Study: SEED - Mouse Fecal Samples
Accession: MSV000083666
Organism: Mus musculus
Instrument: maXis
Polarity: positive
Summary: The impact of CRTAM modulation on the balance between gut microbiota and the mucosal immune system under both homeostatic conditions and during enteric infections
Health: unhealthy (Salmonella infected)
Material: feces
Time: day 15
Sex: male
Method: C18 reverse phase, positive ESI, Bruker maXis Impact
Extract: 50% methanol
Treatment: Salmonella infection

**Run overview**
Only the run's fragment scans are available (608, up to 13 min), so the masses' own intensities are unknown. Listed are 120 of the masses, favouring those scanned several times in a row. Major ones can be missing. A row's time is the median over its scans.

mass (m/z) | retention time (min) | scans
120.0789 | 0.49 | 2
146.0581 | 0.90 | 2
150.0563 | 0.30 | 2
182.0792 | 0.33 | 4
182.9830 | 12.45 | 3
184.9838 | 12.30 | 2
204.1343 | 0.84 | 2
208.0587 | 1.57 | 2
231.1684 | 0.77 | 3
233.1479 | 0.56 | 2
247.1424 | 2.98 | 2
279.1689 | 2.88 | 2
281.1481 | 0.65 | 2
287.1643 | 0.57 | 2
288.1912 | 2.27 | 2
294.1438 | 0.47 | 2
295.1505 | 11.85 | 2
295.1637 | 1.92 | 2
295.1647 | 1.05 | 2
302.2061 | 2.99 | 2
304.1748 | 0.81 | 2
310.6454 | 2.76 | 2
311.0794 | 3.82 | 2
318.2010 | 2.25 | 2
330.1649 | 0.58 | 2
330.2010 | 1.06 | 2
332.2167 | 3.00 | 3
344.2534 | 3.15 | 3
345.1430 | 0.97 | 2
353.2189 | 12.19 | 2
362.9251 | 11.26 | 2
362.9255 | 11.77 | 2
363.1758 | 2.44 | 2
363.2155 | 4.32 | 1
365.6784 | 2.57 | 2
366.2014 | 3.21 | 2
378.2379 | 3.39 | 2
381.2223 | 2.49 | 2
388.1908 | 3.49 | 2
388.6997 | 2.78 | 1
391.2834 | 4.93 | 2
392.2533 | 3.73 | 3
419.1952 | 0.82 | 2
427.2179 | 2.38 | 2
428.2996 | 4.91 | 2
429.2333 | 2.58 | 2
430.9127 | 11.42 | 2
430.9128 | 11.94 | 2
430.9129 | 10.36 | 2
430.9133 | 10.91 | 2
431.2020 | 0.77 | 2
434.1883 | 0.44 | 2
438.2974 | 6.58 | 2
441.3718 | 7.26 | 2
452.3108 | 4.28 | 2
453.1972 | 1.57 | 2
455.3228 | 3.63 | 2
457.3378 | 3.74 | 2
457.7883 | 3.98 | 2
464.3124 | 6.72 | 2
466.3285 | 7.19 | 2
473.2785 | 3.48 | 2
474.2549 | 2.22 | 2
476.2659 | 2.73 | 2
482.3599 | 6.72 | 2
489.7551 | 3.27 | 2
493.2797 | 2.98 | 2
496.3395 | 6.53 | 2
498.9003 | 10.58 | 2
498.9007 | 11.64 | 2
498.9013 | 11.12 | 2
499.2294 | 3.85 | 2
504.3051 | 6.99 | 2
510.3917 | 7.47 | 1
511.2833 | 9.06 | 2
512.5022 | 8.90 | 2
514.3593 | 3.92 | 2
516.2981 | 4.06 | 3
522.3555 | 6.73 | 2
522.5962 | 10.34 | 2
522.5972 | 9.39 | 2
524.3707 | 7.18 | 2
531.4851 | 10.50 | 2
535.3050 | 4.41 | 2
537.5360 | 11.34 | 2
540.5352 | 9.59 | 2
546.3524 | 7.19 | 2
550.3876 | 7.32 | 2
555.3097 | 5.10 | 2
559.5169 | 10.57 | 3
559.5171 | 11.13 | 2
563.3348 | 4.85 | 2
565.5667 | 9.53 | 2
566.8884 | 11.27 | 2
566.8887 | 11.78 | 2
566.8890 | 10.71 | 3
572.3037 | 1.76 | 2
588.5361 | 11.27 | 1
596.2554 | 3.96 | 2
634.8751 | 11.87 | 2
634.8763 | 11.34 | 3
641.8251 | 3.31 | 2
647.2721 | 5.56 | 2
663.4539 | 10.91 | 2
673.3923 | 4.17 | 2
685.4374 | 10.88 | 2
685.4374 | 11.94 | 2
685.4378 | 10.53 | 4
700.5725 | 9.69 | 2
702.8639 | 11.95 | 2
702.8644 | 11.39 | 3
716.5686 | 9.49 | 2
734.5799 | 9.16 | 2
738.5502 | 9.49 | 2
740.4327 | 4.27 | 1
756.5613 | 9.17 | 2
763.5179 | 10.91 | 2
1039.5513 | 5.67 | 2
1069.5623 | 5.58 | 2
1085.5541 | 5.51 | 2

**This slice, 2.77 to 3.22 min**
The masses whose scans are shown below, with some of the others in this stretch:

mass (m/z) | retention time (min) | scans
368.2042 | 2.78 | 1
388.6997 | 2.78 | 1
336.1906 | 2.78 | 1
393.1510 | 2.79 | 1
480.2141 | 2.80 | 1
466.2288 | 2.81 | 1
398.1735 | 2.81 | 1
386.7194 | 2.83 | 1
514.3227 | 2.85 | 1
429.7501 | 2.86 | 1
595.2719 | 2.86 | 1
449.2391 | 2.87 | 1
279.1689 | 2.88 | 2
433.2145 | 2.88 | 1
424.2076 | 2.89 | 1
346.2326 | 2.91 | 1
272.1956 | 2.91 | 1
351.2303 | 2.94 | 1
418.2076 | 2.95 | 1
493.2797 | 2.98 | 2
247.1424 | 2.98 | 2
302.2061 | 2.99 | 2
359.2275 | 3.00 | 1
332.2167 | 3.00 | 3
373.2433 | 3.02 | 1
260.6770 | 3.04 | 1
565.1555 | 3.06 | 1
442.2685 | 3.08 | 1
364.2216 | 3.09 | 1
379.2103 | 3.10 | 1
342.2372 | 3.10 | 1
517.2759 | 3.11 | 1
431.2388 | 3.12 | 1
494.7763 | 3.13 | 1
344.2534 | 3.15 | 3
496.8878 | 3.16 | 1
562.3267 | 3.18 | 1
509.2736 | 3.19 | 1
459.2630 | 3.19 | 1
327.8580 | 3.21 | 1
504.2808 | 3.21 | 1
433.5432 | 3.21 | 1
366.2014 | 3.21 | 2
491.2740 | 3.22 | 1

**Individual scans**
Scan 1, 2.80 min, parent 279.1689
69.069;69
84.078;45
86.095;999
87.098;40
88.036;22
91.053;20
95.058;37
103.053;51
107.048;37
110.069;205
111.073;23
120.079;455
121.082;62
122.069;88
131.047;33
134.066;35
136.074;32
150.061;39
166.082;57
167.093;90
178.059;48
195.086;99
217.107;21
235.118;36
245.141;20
Tentative: H-Leu-Phe-OH (C15H22N2O3, [M+H]+), C(=O)(O)C(Cc1ccccc1)NC(=O)C(N)CC(C)C, or a close isomer. Belongs to Organic acids and derivatives > Carboxylic acids and derivatives.
Peaks:
136.074 = C8H10NO+
86.095 = C5H12N+
69.069 = C5H9+

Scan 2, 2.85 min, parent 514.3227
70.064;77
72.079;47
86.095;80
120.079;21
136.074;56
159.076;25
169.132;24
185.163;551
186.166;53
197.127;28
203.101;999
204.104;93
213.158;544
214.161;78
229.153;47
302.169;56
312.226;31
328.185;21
C24H44N5O7+; most likely C24H43N5O7 as [M+H]+. No structure assigned.
Peaks:
302.169 = C13H24N3O5+
229.153 = C11H21N2O3+
213.158 = C11H21N2O2+
203.101 = C8H15N2O4+
185.163 = C10H21N2O+
136.074 = C8H10NO+
86.095 = C5H12N+
72.079 = C4H10N+
70.064 = C4H8N+

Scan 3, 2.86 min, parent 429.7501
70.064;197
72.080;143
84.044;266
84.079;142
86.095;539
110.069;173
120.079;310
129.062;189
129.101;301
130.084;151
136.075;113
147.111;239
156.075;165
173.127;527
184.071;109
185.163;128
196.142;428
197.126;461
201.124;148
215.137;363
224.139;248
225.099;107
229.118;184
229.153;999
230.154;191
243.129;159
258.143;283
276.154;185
Small ions: 86.095 C5H12N+, 84.079 C5H10N+, 84.044 C4H6NO+, 72.080 C4H10N+, 70.064 C4H8N+.

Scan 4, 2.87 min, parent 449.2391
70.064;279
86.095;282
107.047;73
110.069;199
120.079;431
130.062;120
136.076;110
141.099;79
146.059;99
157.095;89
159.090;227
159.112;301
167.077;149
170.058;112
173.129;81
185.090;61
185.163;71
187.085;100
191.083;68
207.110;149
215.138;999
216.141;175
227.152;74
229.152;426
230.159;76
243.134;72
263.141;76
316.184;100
Best ion formula, uncertain: C22H33N4O6+. A better scan would help confirm this.
Peaks:
316.184 = C14H26N3O5+
263.141 = C19H19O+
229.152 = C11H21N2O3+
227.152 = C15H19N2+
215.138 = C10H19N2O3+
207.110 = C11H15N2O2+
191.083 = C15H11+
187.085 = C11H11N2O+
185.163 = C10H21N2O+
185.090 = C8H13N2O3+
170.058 = C11H8NO+
159.112 = C7H15N2O2+
159.090 = C10H11N2+
157.095 = C7H13N2O2+
146.059 = C9H8NO+
141.099 = C7H13N2O+
136.076 = C8H10NO+
110.069 = C5H8N3+
86.095 = C5H12N+
70.064 = C4H8N+

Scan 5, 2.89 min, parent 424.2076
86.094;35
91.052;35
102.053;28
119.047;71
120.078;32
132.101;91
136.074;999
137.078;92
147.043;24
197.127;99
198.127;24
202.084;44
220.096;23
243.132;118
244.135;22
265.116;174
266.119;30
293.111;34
Tentatively Tyr-Leu-Glu, CC(C)CC(NC(=O)C(N)Cc1ccc(O)cc1)C(=O)NC(CCC(=O)O)C(=O)O or a related isomer (C20H29N3O7, [M+H]+).
Peaks:
265.116 = C13H17N2O4+
243.132 = C11H19N2O4+
202.084 = C12H12NO2+
197.127 = C10H17N2O2+
136.074 = C8H10NO+
132.101 = C6H14NO2+
119.047 = C8H7O+

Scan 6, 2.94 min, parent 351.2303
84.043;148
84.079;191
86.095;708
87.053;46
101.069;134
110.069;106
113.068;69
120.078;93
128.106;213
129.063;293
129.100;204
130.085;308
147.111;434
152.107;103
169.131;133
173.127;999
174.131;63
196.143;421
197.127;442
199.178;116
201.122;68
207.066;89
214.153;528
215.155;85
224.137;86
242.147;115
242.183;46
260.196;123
Small ions: 152.107 C9H14NO+, 101.069 C4H9N2O+, 86.095 C5H12N+, 84.079 C5H10N+.

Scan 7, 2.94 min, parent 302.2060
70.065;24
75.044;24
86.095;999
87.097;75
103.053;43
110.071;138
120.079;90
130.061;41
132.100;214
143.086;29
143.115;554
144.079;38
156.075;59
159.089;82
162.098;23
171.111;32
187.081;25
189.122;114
C14H28N3O4+; most likely C14H27N3O4 as [M+H]+. No structure assigned.
Chance of each structure for C14H27N3O4 [M+H]+:
17% Gly-Ile-Ile, CCC(C)C(NC(=O)C(NC(=O)CN)C(C)CC)C(=O)O
5% Gly-Leu-Ile, CCC(C)C(NC(=O)C(CC(C)C)NC(=O)CN)C(=O)O
4% Gly-Ile-Leu, CCC(C)C(NC(=O)CN)C(=O)NC(CC(C)C)C(=O)O
74% none of these
Peaks:
189.122 = C8H17N2O3+
159.089 = C10H11N2+
156.075 = C6H10N3O2+
143.115 = C7H15N2O+
132.100 = C6H14NO2+
110.071 = C5H8N3+
103.053 = C8H7+
86.095 = C5H12N+

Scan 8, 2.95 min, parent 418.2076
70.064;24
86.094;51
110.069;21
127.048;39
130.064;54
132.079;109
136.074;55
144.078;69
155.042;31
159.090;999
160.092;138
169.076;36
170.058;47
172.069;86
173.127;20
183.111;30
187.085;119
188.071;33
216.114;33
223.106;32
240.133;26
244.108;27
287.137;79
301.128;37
Small ions: 86.094 C5H12N+.

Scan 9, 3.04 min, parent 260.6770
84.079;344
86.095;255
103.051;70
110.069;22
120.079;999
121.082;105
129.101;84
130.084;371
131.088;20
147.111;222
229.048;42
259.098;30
Unassigned.

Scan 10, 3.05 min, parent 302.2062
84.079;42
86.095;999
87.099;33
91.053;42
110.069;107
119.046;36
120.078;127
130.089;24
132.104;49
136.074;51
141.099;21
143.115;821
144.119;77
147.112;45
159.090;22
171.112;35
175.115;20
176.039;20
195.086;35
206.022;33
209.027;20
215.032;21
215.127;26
C14H28N3O4+; most likely C14H27N3O4 as [M+H]+. No structure assigned.
Chance of each structure for C14H27N3O4 [M+H]+:
17% Gly-Ile-Ile, CCC(C)C(NC(=O)C(NC(=O)CN)C(C)CC)C(=O)O
5% Gly-Leu-Ile, CCC(C)C(NC(=O)C(CC(C)C)NC(=O)CN)C(=O)O
4% Gly-Ile-Leu, CCC(C)C(NC(=O)CN)C(=O)NC(CC(C)C)C(=O)O
74% none of these
Peaks:
147.112 = C6H15N2O2+
143.115 = C7H15N2O+
136.074 = C8H10NO+
91.053 = C7H7+
86.095 = C5H12N+
84.079 = C5H10N+

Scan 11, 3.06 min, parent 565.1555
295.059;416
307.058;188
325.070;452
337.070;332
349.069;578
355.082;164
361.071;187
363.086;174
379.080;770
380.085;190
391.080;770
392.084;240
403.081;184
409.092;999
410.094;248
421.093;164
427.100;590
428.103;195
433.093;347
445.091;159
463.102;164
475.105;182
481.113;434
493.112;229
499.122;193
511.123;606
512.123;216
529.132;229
Level 2: Isoschaftoside | C26H28O14 | [M+H]+ | C1(O)C(CO)OC(c2c(O)c(C3OCC(O)C(O)C3O)c(O)c3c(=O)cc(-c4ccc(O)cc4)oc23)C(O)C1O. Class: Phenylpropanoids and polyketides / Flavonoids.
Peaks:
529.132 = C26H25O12+ loss of 2 H2O
511.123 = C26H23O11+ loss of 3 H2O
499.122 = C25H23O11+
493.112 = C26H21O10+
481.113 = C25H21O10+
475.105 = C19H23O14+ loss of C7H6
433.093 = C17H21O13+
421.093 = C16H21O13+
409.092 = C15H21O13+
391.080 = C15H19O12+
379.080 = C14H19O12+
363.086 = C14H19O11+
361.071 = C14H17O11+
355.082 = C12H19O12+
337.070 = C19H13O6+
325.070 = C18H13O6+
307.058 = C18H11O5+
295.059 = C17H11O5+

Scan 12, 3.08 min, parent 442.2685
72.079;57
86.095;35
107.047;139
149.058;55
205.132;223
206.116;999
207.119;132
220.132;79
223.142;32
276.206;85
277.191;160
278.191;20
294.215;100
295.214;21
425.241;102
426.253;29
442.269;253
C25H36N3O4+; most likely C25H35N3O4 as [M+H]+. No structure assigned. Class: Phenols.
Chance of each structure for C25H35N3O4 [M+H]+:
11% NCCCCN(CCCNC(=O)CCc1ccc(O)cc1)C(=O)CCc1ccc(O)cc1 (in silico)
5% O=C(CCc1ccc(O)cc1)NCCCCNCCCNC(=O)CCc1ccc(O)cc1 (in silico)
84% none of these
Peaks:
442.269 = precursor
425.241 = C25H33N2O4+ loss of NH3
294.215 = C16H28N3O2+
276.206 = C16H26N3O+
220.132 = C13H18NO2+
206.116 = C12H16NO2+
205.132 = C12H17N2O+
149.058 = C9H9O2+
107.047 = C7H7O+
72.079 = C4H10N+

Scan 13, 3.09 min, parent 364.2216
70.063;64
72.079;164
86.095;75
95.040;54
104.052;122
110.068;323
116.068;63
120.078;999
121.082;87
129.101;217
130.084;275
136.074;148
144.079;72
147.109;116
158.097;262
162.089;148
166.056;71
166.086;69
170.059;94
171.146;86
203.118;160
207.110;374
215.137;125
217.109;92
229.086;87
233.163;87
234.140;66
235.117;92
C19H30N3O4+; most likely C19H29N3O4 as [M+H]+. No structure assigned. A better scan would help confirm this.
Chance of each structure for C19H29N3O4 [M+H]+:
26% Val-Val-Phe, CC(C)C(N)C(=O)NC(C(=O)NC(Cc1ccccc1)C(=O)O)C(C)C
74% none of these
Peaks:
234.140 = C9H20N3O4+
233.163 = C14H21N2O+
215.137 = C10H19N2O3+
207.110 = C11H15N2O2+
171.146 = C9H19N2O+
170.059 = C11H8NO+
166.086 = C9H12NO2+
162.089 = C10H12NO+
144.079 = C10H10N+
136.074 = C8H10NO+
130.084 = C6H12NO2+
129.101 = C6H13N2O+
116.068 = C5H10NO2+
86.095 = C5H12N+
72.079 = C4H10N+
70.063 = C4H8N+

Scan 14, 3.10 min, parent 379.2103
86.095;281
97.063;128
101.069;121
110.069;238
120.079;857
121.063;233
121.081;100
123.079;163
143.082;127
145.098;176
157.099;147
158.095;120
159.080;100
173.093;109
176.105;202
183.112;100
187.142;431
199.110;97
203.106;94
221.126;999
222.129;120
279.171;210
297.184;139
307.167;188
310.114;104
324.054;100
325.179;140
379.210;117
Neutral losses: 3 H2O to 325.179. Small ions: 158.095 C11H12N+, 101.069 C4H9N2O+, 86.095 C5H12N+.

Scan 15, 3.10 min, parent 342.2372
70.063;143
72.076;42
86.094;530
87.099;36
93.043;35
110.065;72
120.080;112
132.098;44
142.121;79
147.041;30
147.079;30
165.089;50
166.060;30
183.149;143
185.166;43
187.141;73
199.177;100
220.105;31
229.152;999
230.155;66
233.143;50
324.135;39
[M+H]+ of C17H31N3O4: diprotin A, CCC(C)C(N)C(=O)N1CCCC1C(=O)NC(C(=O)O)C(C)CC, or an isomer much like it. Class: Carboxylic acids and derivatives.
Chance of each structure for C17H31N3O4 [M+H]+:
14% diprotin A, CCC(C)C(N)C(=O)N1CCCC1C(=O)NC(C(=O)O)C(C)CC
4% Leu-Pro-Ile, CCC(C)C(NC(=O)C1CCCN1C(=O)C(N)CC(C)C)C(=O)O
4% Ile-Pro-Leu, CCC(C)C(N)C(=O)N1CCCC1C(=O)NC(CC(C)C)C(=O)O
78% none of these
Peaks:
229.152 = C11H21N2O3+
199.177 = C11H23N2O+
187.141 = C9H19N2O2+
183.149 = C10H19N2O+
165.089 = C10H13O2+
142.121 = C8H16NO+
86.094 = C5H12N+
70.063 = C4H8N+

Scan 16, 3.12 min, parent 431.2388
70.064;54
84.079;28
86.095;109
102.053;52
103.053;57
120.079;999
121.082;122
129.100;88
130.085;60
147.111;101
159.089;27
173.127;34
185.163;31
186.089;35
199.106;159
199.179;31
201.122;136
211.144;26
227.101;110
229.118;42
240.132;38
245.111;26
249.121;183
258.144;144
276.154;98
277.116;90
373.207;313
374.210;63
Best ion formula, uncertain: C16H31N8O6+. The call may need more than this one scan.
Peaks:
276.154 = C11H22N3O5+
258.144 = C11H20N3O4+
201.122 = C9H17N2O3+
199.106 = C9H15N2O3+
147.111 = C6H15N2O2+
130.085 = C6H12NO2+
129.100 = C6H13N2O+
103.053 = C8H7+
102.053 = C4H8NO2+
86.095 = C5H12N+
70.064 = C4H8N+

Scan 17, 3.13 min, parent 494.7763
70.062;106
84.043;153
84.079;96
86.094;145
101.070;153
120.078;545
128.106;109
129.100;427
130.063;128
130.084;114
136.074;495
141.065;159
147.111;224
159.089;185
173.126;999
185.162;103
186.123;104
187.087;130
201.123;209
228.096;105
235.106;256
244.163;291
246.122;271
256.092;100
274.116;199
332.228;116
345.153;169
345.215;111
Small ions: 101.070 C4H9N2O+, 86.094 C5H12N+, 84.079 C5H10N+.

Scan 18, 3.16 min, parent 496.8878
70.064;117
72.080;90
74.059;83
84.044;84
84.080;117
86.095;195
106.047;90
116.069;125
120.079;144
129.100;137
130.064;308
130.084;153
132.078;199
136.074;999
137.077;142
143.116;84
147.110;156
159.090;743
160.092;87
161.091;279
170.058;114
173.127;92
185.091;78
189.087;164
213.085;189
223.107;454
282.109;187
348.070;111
Small ions: 147.110 C6H15N2O2+, 130.064 C9H8N+, 116.069 C5H10NO2+, 106.047 C3H8NO3+, 86.095 C5H12N+, 84.080 C5H10N+, 84.044 C4H6NO+, 74.059 C3H8NO+, 72.080 C4H10N+, 70.064 C4H8N+.

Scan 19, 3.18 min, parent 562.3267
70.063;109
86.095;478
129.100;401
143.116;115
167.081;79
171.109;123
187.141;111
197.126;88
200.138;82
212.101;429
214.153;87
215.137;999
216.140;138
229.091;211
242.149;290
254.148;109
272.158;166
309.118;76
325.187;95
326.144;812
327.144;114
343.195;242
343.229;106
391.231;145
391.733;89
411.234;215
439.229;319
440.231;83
Small ions: 86.095 C5H12N+, 70.063 C4H8N+.

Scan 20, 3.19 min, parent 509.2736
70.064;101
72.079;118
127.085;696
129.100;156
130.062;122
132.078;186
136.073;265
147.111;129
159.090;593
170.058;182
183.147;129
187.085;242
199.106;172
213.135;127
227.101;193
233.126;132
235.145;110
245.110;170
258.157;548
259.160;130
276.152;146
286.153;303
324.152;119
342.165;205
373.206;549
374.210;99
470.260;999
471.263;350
Small ions: 72.079 C4H10N+, 70.064 C4H8N+.

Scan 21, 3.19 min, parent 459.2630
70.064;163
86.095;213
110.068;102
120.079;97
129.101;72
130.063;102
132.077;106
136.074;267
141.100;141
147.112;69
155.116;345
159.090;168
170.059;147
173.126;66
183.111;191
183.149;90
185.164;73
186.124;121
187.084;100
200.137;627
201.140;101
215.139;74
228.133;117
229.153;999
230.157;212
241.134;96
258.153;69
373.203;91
C21H39N4O5S+; most likely C21H38N4O5S as [M+H]+. No structure assigned.
Peaks:
229.153 = C11H21N2O3+
228.133 = C10H18N3O3+
200.137 = C9H18N3O2+
187.084 = C11H11N2O+
185.164 = C10H21N2O+
183.149 = C10H19N2O+
183.111 = C9H15N2O2+
173.126 = C8H17N2O2+
159.090 = C10H11N2+
155.116 = C8H15N2O+
147.112 = C6H15N2O2+
141.100 = C7H13N2O+
136.074 = C8H10NO+
130.063 = C9H8N+
129.101 = C6H13N2O+
86.095 = C5H12N+
70.064 = C4H8N+

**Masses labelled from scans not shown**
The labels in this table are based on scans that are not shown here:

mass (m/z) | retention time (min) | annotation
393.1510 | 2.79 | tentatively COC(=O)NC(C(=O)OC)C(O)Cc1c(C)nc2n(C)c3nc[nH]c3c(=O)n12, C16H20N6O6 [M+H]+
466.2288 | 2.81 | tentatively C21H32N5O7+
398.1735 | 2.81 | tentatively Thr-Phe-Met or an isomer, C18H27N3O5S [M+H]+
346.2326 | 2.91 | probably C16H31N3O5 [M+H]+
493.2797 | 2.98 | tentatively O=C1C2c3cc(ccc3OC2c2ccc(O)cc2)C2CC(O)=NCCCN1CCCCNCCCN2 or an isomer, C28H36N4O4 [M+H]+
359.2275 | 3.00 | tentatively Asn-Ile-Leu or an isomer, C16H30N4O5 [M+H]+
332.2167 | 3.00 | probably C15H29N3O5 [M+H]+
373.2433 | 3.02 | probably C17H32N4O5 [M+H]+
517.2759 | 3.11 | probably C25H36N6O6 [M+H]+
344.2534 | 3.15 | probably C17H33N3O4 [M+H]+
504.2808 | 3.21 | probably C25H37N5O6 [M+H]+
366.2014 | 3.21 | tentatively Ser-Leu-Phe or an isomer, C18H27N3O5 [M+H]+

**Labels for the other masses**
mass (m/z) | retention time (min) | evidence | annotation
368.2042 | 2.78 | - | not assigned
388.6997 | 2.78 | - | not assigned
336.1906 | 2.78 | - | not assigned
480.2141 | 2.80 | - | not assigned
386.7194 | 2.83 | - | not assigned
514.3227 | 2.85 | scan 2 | probably C24H43N5O7 [M+H]+
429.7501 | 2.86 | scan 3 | not assigned
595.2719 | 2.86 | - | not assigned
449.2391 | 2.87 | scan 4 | tentatively C22H33N4O6+
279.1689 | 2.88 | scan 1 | tentatively H-Leu-Phe-OH or an isomer, C15H22N2O3 [M+H]+
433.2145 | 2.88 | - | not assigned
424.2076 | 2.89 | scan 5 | tentatively Tyr-Leu-Glu or an isomer, C20H29N3O7 [M+H]+
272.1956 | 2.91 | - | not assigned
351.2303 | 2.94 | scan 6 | not assigned
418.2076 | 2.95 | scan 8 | not assigned
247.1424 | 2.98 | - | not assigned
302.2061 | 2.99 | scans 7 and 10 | probably C14H27N3O4 [M+H]+
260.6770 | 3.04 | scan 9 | not assigned
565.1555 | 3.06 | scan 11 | putatively Isoschaftoside, C26H28O14 [M+H]+
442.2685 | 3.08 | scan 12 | probably C25H35N3O4 [M+H]+
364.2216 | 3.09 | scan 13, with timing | probably C19H29N3O4 [M+H]+, though it may just be [M+Na]+ of the molecule that gives 342.2372 (diprotin A or an isomer)
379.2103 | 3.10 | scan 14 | not assigned
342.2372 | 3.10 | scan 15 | diprotin A or an isomer, C17H31N3O4 [M+H]+
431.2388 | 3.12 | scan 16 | tentatively C16H31N8O6+
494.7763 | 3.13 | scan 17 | not assigned
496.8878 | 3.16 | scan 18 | not assigned
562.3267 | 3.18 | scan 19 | not assigned
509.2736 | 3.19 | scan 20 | not assigned
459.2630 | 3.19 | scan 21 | probably C21H38N4O5S [M+H]+
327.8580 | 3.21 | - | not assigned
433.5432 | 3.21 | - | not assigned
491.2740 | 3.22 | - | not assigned